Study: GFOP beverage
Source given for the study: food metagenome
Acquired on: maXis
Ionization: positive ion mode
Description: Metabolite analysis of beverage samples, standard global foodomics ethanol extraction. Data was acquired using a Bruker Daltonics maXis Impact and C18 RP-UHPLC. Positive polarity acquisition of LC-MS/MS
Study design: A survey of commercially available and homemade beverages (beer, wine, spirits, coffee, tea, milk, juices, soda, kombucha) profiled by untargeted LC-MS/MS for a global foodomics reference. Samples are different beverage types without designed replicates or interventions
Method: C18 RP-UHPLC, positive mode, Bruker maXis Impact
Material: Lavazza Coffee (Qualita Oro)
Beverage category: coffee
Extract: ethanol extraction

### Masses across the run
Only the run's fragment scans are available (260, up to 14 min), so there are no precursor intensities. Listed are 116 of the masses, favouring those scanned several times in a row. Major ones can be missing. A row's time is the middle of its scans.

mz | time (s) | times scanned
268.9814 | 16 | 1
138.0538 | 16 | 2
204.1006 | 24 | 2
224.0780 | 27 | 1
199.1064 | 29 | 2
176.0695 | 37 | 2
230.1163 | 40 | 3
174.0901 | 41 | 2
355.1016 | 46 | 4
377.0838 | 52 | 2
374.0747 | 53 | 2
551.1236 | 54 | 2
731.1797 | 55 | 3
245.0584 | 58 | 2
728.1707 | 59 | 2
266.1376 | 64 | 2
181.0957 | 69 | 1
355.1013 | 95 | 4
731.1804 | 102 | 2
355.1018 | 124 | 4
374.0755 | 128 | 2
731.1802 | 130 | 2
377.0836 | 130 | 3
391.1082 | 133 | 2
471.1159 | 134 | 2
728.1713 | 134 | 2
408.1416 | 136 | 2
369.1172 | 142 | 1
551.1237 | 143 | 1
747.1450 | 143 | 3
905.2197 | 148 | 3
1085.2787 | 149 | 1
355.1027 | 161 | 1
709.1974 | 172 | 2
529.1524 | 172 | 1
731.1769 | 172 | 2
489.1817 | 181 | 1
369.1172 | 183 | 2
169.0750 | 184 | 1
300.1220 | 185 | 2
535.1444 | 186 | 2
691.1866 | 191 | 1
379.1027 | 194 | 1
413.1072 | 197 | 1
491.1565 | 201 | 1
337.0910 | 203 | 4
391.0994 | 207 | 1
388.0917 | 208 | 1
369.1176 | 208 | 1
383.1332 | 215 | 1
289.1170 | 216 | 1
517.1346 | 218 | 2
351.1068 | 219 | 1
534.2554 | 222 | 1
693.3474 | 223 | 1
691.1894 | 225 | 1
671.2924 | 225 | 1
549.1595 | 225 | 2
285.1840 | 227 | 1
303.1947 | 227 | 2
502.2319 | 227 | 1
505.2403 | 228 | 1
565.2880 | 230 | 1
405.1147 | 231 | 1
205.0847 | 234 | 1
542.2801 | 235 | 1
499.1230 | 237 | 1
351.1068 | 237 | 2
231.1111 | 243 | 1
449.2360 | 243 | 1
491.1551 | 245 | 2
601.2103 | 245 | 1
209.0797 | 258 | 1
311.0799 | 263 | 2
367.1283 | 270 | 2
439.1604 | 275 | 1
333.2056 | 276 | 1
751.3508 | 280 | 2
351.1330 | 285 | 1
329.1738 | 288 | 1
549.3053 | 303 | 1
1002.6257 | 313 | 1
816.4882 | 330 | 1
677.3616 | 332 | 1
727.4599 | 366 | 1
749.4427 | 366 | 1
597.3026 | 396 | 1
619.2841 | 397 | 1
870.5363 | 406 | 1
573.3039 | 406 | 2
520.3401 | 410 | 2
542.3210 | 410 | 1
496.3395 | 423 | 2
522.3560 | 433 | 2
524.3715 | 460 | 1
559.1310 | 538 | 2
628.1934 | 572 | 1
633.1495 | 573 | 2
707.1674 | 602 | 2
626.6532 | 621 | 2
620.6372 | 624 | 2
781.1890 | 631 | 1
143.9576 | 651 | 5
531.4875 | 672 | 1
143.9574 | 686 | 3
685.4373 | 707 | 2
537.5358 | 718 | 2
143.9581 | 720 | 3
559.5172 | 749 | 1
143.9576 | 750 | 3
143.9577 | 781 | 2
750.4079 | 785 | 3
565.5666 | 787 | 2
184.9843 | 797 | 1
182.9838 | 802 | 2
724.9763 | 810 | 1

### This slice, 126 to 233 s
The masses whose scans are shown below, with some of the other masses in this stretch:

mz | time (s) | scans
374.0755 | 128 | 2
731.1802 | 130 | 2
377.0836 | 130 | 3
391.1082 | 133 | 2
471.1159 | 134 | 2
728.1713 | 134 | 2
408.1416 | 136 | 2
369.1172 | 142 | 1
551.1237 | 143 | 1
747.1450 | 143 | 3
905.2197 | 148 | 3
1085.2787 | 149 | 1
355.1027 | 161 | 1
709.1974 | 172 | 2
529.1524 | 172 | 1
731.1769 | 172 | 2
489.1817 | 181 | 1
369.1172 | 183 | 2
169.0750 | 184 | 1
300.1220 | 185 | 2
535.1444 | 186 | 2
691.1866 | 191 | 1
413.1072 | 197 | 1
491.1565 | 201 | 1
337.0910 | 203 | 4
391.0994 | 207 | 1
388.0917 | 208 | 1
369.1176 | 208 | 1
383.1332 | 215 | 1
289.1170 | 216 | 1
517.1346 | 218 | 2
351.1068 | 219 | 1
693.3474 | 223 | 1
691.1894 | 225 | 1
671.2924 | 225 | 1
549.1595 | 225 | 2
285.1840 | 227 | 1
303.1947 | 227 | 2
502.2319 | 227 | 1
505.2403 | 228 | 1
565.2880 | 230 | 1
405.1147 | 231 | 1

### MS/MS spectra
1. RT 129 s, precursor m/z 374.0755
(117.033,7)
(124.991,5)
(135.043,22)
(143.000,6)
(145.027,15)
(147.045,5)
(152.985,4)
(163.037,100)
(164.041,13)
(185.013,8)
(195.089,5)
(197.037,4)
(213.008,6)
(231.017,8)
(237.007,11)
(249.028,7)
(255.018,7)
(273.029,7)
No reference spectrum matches. Formula: undetermined.

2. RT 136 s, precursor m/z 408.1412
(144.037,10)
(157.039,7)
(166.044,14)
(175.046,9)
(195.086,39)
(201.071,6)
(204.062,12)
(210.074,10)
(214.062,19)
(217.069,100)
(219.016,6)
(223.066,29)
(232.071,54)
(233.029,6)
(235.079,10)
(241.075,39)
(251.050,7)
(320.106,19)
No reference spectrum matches. Tentative formulas, best first: C18H22N3O8+, score 0.12.

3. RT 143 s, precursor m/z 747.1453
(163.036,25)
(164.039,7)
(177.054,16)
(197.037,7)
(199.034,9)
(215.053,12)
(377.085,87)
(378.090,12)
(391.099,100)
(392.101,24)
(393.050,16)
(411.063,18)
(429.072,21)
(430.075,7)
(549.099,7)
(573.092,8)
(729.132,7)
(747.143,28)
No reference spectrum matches. Tentative formulas, best first: C37H32O15P+, score 0.20.

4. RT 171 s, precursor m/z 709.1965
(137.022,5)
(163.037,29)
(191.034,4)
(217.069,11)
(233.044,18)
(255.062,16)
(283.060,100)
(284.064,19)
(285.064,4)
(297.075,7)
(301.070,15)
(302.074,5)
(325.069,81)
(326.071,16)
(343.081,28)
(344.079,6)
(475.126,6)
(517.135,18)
C32H37O18+; most likely C32H36O18 as [M+H]+. No structure assigned.
Peak formulas, by exact mass:
  m/z 137.022 C7H5O3+
  m/z 217.069 C9H13O6+
  m/z 233.044 C12H9O5+
  m/z 255.062 C15H11O4+
  m/z 283.060 C16H11O5+
  m/z 297.075 C17H13O5+
  m/z 301.070 C16H13O6+
  m/z 325.069 C18H13O6+
  m/z 475.126 C16H27O16+

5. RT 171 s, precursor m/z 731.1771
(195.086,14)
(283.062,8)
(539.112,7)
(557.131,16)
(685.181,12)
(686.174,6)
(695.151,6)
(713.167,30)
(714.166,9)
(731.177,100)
Elutes with scan 4, and together they fit one molecule, C32H36O18, as [M+H]+ there and [M+Na]+ here. The ion is then C32H36NaO18+.
Peak formulas, by exact mass:
  m/z 195.086 C7H15O6+
  m/z 713.167 C32H34NaO17+
  m/z 731.177 C32H36NaO18+ (precursor)
Candidates for C32H36O18 [M+Na]+, with the chance of each:
  O=C(OC1CC(O)(C(=O)O)CC(O)C1O)C1C(C(=O)OC2CC(O)(C(=O)O)CC(O)C2O)C(c2ccc(O)c(O)c2)C1c1ccc(O)c(O)c1, p=0.48
  something else, p=0.52

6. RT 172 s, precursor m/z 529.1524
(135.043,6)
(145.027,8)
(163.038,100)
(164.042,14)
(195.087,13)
Ion formula probably C23H29O14+.
Peak formulas, by exact mass:
  m/z 135.043 C8H7O2+
  m/z 145.027 C9H5O2+
  m/z 195.087 C7H15O6+

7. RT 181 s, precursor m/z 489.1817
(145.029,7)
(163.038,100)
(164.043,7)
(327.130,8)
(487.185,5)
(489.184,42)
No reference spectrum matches. Tentative formulas, best first: C19H29N4O11+, score 0.08.

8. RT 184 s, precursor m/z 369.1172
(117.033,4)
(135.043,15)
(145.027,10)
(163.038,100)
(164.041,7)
C17H21O9+; most likely C17H20O9 as [M+H]+. No structure assigned. Likely class: Cinnamic acids and derivatives.
Peak formulas, by exact mass:
  m/z 135.043 C8H7O2+
  m/z 145.027 C9H5O2+

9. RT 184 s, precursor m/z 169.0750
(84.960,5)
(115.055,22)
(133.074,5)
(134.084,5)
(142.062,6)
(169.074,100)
Tentatively Norharman, c1ccc2c(c1)[nH]c1cnccc12 or a related isomer (C11H8N2, [M+H]+).
Peak formulas, by exact mass:
  m/z 115.055 C9H7+
  m/z 169.074 C11H9N2+ (precursor)
Candidates for C11H8N2 [M+H]+, with the chance of each:
  Norharman, c1ccc2c(c1)[nH]c1cnccc12, p=0.26
  something else, p=0.74

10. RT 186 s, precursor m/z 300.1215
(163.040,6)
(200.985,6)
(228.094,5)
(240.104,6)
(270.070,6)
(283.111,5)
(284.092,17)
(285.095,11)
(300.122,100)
C17H18NO4+; most likely C17H17NO4 as [M+H]+. No structure assigned.
Peak formulas, by exact mass:
  m/z 284.092 C16H14NO4+
  m/z 300.122 C17H18NO4+ (precursor)

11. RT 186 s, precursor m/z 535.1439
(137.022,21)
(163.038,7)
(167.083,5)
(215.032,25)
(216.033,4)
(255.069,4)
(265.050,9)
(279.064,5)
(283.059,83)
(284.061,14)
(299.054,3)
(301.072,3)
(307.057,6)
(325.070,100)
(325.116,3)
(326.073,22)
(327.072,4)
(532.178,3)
Ion formula probably C25H27O13+.
Peak formulas, by exact mass:
  m/z 137.022 C7H5O3+
  m/z 167.083 C13H11+
  m/z 215.032 C12H7O4+
  m/z 265.050 C16H9O4+
  m/z 279.064 C17H11O4+
  m/z 283.059 C16H11O5+
  m/z 307.057 C18H11O5+
  m/z 325.070 C18H13O6+

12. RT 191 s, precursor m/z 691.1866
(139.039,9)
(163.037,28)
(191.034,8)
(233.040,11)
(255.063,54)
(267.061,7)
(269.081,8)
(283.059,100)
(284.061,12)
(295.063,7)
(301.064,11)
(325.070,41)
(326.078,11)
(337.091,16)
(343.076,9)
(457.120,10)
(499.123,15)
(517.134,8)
Ion formula probably C32H35O17+.
Peak formulas, by exact mass:
  m/z 139.039 C7H7O3+
  m/z 191.034 C10H7O4+
  m/z 233.040 C12H9O5+
  m/z 255.063 C15H11O4+
  m/z 267.061 C16H11O4+
  m/z 269.081 C16H13O4+
  m/z 283.059 C16H11O5+
  m/z 295.063 C10H15O10+
  m/z 457.120 C16H25O15+

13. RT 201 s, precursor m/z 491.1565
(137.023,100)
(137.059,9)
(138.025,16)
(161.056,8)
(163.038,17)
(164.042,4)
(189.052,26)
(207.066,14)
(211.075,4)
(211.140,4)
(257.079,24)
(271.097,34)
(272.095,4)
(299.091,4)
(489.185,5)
Ion formula probably C24H27O11+.
Peak formulas, by exact mass:
  m/z 137.023 C7H5O3+
  m/z 137.059 C8H9O2+
  m/z 189.052 C11H9O3+
  m/z 207.066 C11H11O4+
  m/z 257.079 C15H13O4+
  m/z 299.091 C17H15O5+

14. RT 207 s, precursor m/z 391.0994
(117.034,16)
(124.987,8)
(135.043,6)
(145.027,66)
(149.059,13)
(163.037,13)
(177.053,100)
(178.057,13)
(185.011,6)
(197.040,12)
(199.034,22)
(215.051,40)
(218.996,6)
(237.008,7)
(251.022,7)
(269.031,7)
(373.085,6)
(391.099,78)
[M+Na]+ of C17H20O9; best candidate, uncertain: 3-O-Feruloylquinic acid, COc1cc(C=CC(=O)OC2CC(O)(C(=O)O)CC(O)C2O)ccc1O. Likely class: Organooxygen compounds.
Peak formulas, by exact mass:
  m/z 117.034 C8H5O+
  m/z 145.027 C9H5O2+
  m/z 149.059 C9H9O2+
  m/z 177.053 C10H9O3+
  m/z 197.040 C7H10NaO5+
  m/z 199.034 C10H8NaO3+
  m/z 373.085 C17H18NaO8+
  m/z 391.099 C17H20NaO9+ (precursor)
Candidates for C17H20O9 [M+Na]+, with the chance of each:
  3-O-Feruloylquinic acid, COc1cc(C=CC(=O)OC2CC(O)(C(=O)O)CC(O)C2O)ccc1O, p=0.68
  4-Feruloylquinic acid, COc1cc(C=CC(=O)OC2C(O)CC(O)(C(=O)O)CC2O)ccc1O, p=0.09
  something else, p=0.23

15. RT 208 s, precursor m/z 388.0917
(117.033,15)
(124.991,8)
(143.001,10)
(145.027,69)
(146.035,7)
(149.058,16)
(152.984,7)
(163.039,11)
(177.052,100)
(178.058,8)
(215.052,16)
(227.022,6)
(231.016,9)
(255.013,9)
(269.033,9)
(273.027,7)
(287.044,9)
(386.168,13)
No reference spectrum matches. Formula: undetermined.

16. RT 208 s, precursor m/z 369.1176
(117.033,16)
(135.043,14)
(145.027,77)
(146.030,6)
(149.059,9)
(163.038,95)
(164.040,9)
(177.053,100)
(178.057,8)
Comes out with scan 14, and together they fit one molecule, C17H20O9, as [M+Na]+ there and [M+H]+ here. 3-O-Feruloylquinic acid, COc1cc(C=CC(=O)OC2CC(O)(C(=O)O)CC(O)C2O)ccc1O or a close isomer (C17H20O9, [M+H]+). Likely class: Organooxygen compounds.
Peak formulas, by exact mass:
  m/z 117.033 C8H5O+
  m/z 135.043 C8H7O2+
  m/z 145.027 C9H5O2+
  m/z 149.059 C9H9O2+
  m/z 177.053 C10H9O3+
Candidates for C17H20O9 [M+H]+, with the chance of each:
  3-O-Feruloylquinic acid, COc1cc(C=CC(=O)OC2CC(O)(C(=O)O)CC(O)C2O)ccc1O, p=0.35
  COc1ccc(C=CC(=O)OC2CC(O)(C(=O)O)CC(O)C2O)cc1O, p=0.08
  4-Feruloylquinic acid, COc1cc(C=CC(=O)OC2C(O)CC(O)(C(=O)O)CC2O)ccc1O, p=0.04
  something else, p=0.53

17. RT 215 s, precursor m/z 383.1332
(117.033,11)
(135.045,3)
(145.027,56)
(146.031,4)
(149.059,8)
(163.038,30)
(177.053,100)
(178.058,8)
Tentatively Methyl 3-O-feruloylquinate, COC(=O)C1(O)CC(O)C(O)C(OC(=O)C=Cc2ccc(O)c(OC)c2)C1 or a related isomer (C18H22O9, [M+H]+).
Peak formulas, by exact mass:
  m/z 117.033 C8H5O+
  m/z 145.027 C9H5O2+
  m/z 149.059 C9H9O2+
  m/z 177.053 C10H9O3+
Candidates for C18H22O9 [M+H]+, with the chance of each:
  Methyl 3-O-feruloylquinate, COC(=O)C1(O)CC(O)C(O)C(OC(=O)C=Cc2ccc(O)c(OC)c2)C1, p=0.20
  COC(=O)C1(O)CC(O)C(OC(=O)C=Cc2ccc(O)c(OC)c2)C(O)C1, p=0.11
  something else, p=0.69

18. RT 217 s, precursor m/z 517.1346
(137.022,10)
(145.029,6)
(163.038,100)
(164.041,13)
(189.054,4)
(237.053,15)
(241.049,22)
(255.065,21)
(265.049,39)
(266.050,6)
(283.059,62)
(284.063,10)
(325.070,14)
C25H25O12+; most likely C25H24O12 as [M+H]+. No structure assigned.
Peak formulas, by exact mass:
  m/z 137.022 C7H5O3+
  m/z 237.053 C15H9O3+
  m/z 241.049 C14H9O4+
  m/z 255.065 C15H11O4+
  m/z 265.049 C16H9O4+
  m/z 283.059 C16H11O5+
  m/z 325.070 C18H13O6+
Candidates for C25H24O12 [M+H]+, with the chance of each:
  O=C(C=Cc1ccc2c(c1)OC(=O)CC(c1ccc(O)c(O)c1)O2)OC1CC(O)(C(=O)O)CC(O)C1O (in silico), p=0.08
  Cynarin, O=C(C=Cc1ccc(O)c(O)c1)OC1CC(OC(=O)C=Cc2ccc(O)c(O)c2)(C(=O)O)CC(O)C1O, p=0.07
  3,4-di-O-caffeoylquinic acid, O=C(C=Cc1ccc(O)c(O)c1)OC1CC(O)(C(=O)O)CC(O)C1OC(=O)C=Cc1ccc(O)c(O)c1, p=0.06
  Isochlorogenic acid A, O=C(C=Cc1ccc(O)c(O)c1)OC1CC(O)(C(=O)O)CC(OC(=O)C=Cc2ccc(O)c(O)c2)C1O, p=0.05
  something else, p=0.74

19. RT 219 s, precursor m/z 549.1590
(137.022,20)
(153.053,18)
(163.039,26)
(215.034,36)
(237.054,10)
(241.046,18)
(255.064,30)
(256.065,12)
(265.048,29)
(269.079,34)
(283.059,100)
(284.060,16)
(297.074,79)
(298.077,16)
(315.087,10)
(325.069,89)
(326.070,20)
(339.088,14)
Ion formula probably C26H29O13+.
Peak formulas, by exact mass:
  m/z 137.022 C7H5O3+
  m/z 153.053 C8H9O3+
  m/z 215.034 C12H7O4+
  m/z 237.054 C15H9O3+
  m/z 241.046 C14H9O4+
  m/z 255.064 C15H11O4+
  m/z 265.048 C16H9O4+
  m/z 269.079 C16H13O4+
  m/z 283.059 C16H11O5+
  m/z 297.074 C17H13O5+
  m/z 325.069 C18H13O6+
  m/z 339.088 C12H19O11+

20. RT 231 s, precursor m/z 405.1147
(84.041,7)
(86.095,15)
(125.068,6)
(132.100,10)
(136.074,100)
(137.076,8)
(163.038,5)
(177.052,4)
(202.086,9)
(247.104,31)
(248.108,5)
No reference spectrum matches. Formula: undetermined. Fragments with one fitting formula: 86.095 C5H12N+. Possible markers: 86.095 (leucine or isoleucine immonium).

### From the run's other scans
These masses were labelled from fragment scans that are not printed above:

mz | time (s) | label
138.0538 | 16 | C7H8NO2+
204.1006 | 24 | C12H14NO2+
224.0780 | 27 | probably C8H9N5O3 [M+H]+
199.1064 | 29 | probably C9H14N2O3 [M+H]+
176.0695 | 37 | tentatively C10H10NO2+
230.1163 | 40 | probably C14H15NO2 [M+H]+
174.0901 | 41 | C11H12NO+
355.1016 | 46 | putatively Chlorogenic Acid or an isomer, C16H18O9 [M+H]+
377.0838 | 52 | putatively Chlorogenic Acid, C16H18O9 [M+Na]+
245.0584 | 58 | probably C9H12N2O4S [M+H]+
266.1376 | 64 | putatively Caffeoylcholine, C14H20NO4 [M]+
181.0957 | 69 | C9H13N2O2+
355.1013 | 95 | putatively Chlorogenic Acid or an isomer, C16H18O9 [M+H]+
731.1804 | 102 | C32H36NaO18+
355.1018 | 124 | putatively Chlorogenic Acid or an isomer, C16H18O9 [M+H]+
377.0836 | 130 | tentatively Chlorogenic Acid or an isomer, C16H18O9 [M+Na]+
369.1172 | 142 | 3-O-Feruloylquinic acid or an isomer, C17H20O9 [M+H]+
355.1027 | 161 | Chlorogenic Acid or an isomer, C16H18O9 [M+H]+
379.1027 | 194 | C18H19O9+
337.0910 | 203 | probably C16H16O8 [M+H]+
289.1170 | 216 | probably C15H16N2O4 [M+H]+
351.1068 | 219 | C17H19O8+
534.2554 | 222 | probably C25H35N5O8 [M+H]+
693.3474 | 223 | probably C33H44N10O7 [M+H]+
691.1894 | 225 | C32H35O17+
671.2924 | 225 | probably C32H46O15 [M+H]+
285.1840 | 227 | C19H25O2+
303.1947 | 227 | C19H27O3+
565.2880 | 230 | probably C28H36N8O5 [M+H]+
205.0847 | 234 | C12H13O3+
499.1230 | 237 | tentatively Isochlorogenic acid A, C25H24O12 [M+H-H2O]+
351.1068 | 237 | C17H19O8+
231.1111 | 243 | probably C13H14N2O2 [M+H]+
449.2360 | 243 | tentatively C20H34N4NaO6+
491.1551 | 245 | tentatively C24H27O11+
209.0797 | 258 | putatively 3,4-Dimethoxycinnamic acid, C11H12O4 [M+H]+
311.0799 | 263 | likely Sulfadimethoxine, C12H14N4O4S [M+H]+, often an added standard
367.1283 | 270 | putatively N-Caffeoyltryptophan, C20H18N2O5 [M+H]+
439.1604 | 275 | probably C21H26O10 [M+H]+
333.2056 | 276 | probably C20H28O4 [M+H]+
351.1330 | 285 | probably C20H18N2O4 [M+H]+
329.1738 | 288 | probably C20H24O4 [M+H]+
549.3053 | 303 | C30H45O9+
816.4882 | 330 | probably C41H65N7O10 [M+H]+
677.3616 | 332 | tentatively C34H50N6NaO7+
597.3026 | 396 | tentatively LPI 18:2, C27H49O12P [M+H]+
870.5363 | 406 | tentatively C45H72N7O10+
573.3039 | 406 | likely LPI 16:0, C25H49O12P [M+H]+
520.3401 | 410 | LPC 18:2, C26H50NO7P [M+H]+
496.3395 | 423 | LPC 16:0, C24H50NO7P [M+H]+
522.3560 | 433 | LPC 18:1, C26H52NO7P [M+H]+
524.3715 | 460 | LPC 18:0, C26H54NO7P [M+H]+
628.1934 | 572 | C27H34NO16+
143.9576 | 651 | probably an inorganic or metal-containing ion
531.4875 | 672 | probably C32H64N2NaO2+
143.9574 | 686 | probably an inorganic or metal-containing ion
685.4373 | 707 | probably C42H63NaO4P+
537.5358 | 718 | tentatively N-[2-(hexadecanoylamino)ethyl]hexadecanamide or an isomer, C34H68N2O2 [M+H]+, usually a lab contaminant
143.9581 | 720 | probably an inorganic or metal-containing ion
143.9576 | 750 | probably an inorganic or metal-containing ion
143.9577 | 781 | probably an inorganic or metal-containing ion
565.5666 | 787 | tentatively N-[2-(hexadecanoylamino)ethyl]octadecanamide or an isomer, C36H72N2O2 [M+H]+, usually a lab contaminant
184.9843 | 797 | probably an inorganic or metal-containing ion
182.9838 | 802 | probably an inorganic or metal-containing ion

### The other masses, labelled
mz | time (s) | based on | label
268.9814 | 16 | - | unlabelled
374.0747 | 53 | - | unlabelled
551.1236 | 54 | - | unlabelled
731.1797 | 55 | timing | probably [2M+Na]+ of the molecule that gives 377.0838 (putatively Chlorogenic Acid)
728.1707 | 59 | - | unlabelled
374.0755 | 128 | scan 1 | unlabelled
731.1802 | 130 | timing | probably [2M+Na]+ of the molecule that gives 377.0836 (tentatively Chlorogenic Acid or an isomer)
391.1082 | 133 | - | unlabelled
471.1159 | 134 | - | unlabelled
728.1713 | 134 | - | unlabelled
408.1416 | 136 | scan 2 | unlabelled
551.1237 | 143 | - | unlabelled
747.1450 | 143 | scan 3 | unlabelled
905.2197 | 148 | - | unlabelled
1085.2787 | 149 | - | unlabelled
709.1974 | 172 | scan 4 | probably C32H36O18 [M+H]+
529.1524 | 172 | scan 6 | tentatively C23H29O14+
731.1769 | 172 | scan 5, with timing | probably [M+Na]+ of the molecule that gives 709.1974 (C32H36O18)
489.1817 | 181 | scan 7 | unlabelled
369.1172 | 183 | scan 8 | probably C17H20O9 [M+H]+
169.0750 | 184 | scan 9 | tentatively Norharman or an isomer, C11H8N2 [M+H]+
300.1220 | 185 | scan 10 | probably C17H17NO4 [M+H]+
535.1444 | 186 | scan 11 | tentatively C25H27O13+
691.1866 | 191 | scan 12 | tentatively C32H35O17+
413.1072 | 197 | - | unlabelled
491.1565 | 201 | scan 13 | tentatively C24H27O11+
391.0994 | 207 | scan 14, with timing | probably [M+Na]+ of the molecule that gives 369.1176 (3-O-Feruloylquinic acid or an isomer)
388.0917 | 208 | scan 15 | unlabelled
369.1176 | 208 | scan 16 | 3-O-Feruloylquinic acid or an isomer, C17H20O9 [M+H]+
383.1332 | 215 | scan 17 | tentatively Methyl 3-O-feruloylquinate or an isomer, C18H22O9 [M+H]+
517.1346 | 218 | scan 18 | probably C25H24O12 [M+H]+
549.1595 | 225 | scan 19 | tentatively C26H29O13+
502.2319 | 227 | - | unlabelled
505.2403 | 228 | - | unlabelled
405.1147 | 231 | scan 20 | unlabelled
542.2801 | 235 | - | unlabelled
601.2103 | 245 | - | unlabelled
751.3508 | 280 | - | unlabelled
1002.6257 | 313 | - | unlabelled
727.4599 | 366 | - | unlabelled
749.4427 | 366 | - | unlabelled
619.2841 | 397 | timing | probably [M+Na]+ of the molecule that gives 597.3026 (tentatively LPI 18:2)
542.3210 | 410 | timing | probably [M+Na]+ of the molecule that gives 520.3401 (LPC 18:2)
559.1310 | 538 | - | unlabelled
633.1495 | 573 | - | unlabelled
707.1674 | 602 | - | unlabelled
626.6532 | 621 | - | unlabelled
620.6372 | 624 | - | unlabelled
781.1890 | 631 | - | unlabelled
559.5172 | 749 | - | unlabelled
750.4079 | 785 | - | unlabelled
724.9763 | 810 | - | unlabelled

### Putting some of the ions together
- At 52 s, 2 masses probably come from one molecule, putatively Chlorogenic Acid (C16H18O9): 377.0838 [M+Na]+ and 731.1797 [2M+Na]+.
- At 130 s, 2 masses probably come from one molecule, tentatively Chlorogenic Acid or an isomer (C16H18O9): 377.0836 [M+Na]+ and 731.1802 [2M+Na]+.
- At 172 s, 2 masses probably come from one molecule, C32H36O18: 709.1974 [M+H]+ and 731.1769 [M+Na]+.
- At 208 s, 2 masses probably come from one molecule, 3-O-Feruloylquinic acid or an isomer (C17H20O9): 369.1176 [M+H]+ and 391.0994 [M+Na]+.
- At 396 s, 2 masses probably come from one molecule, tentatively LPI 18:2 (C27H49O12P): 597.3026 [M+H]+ and 619.2841 [M+Na]+.
- At 410 s, 2 masses probably come from one molecule, LPC 18:2 (C26H50NO7P): 520.3401 [M+H]+ and 542.3210 [M+Na]+.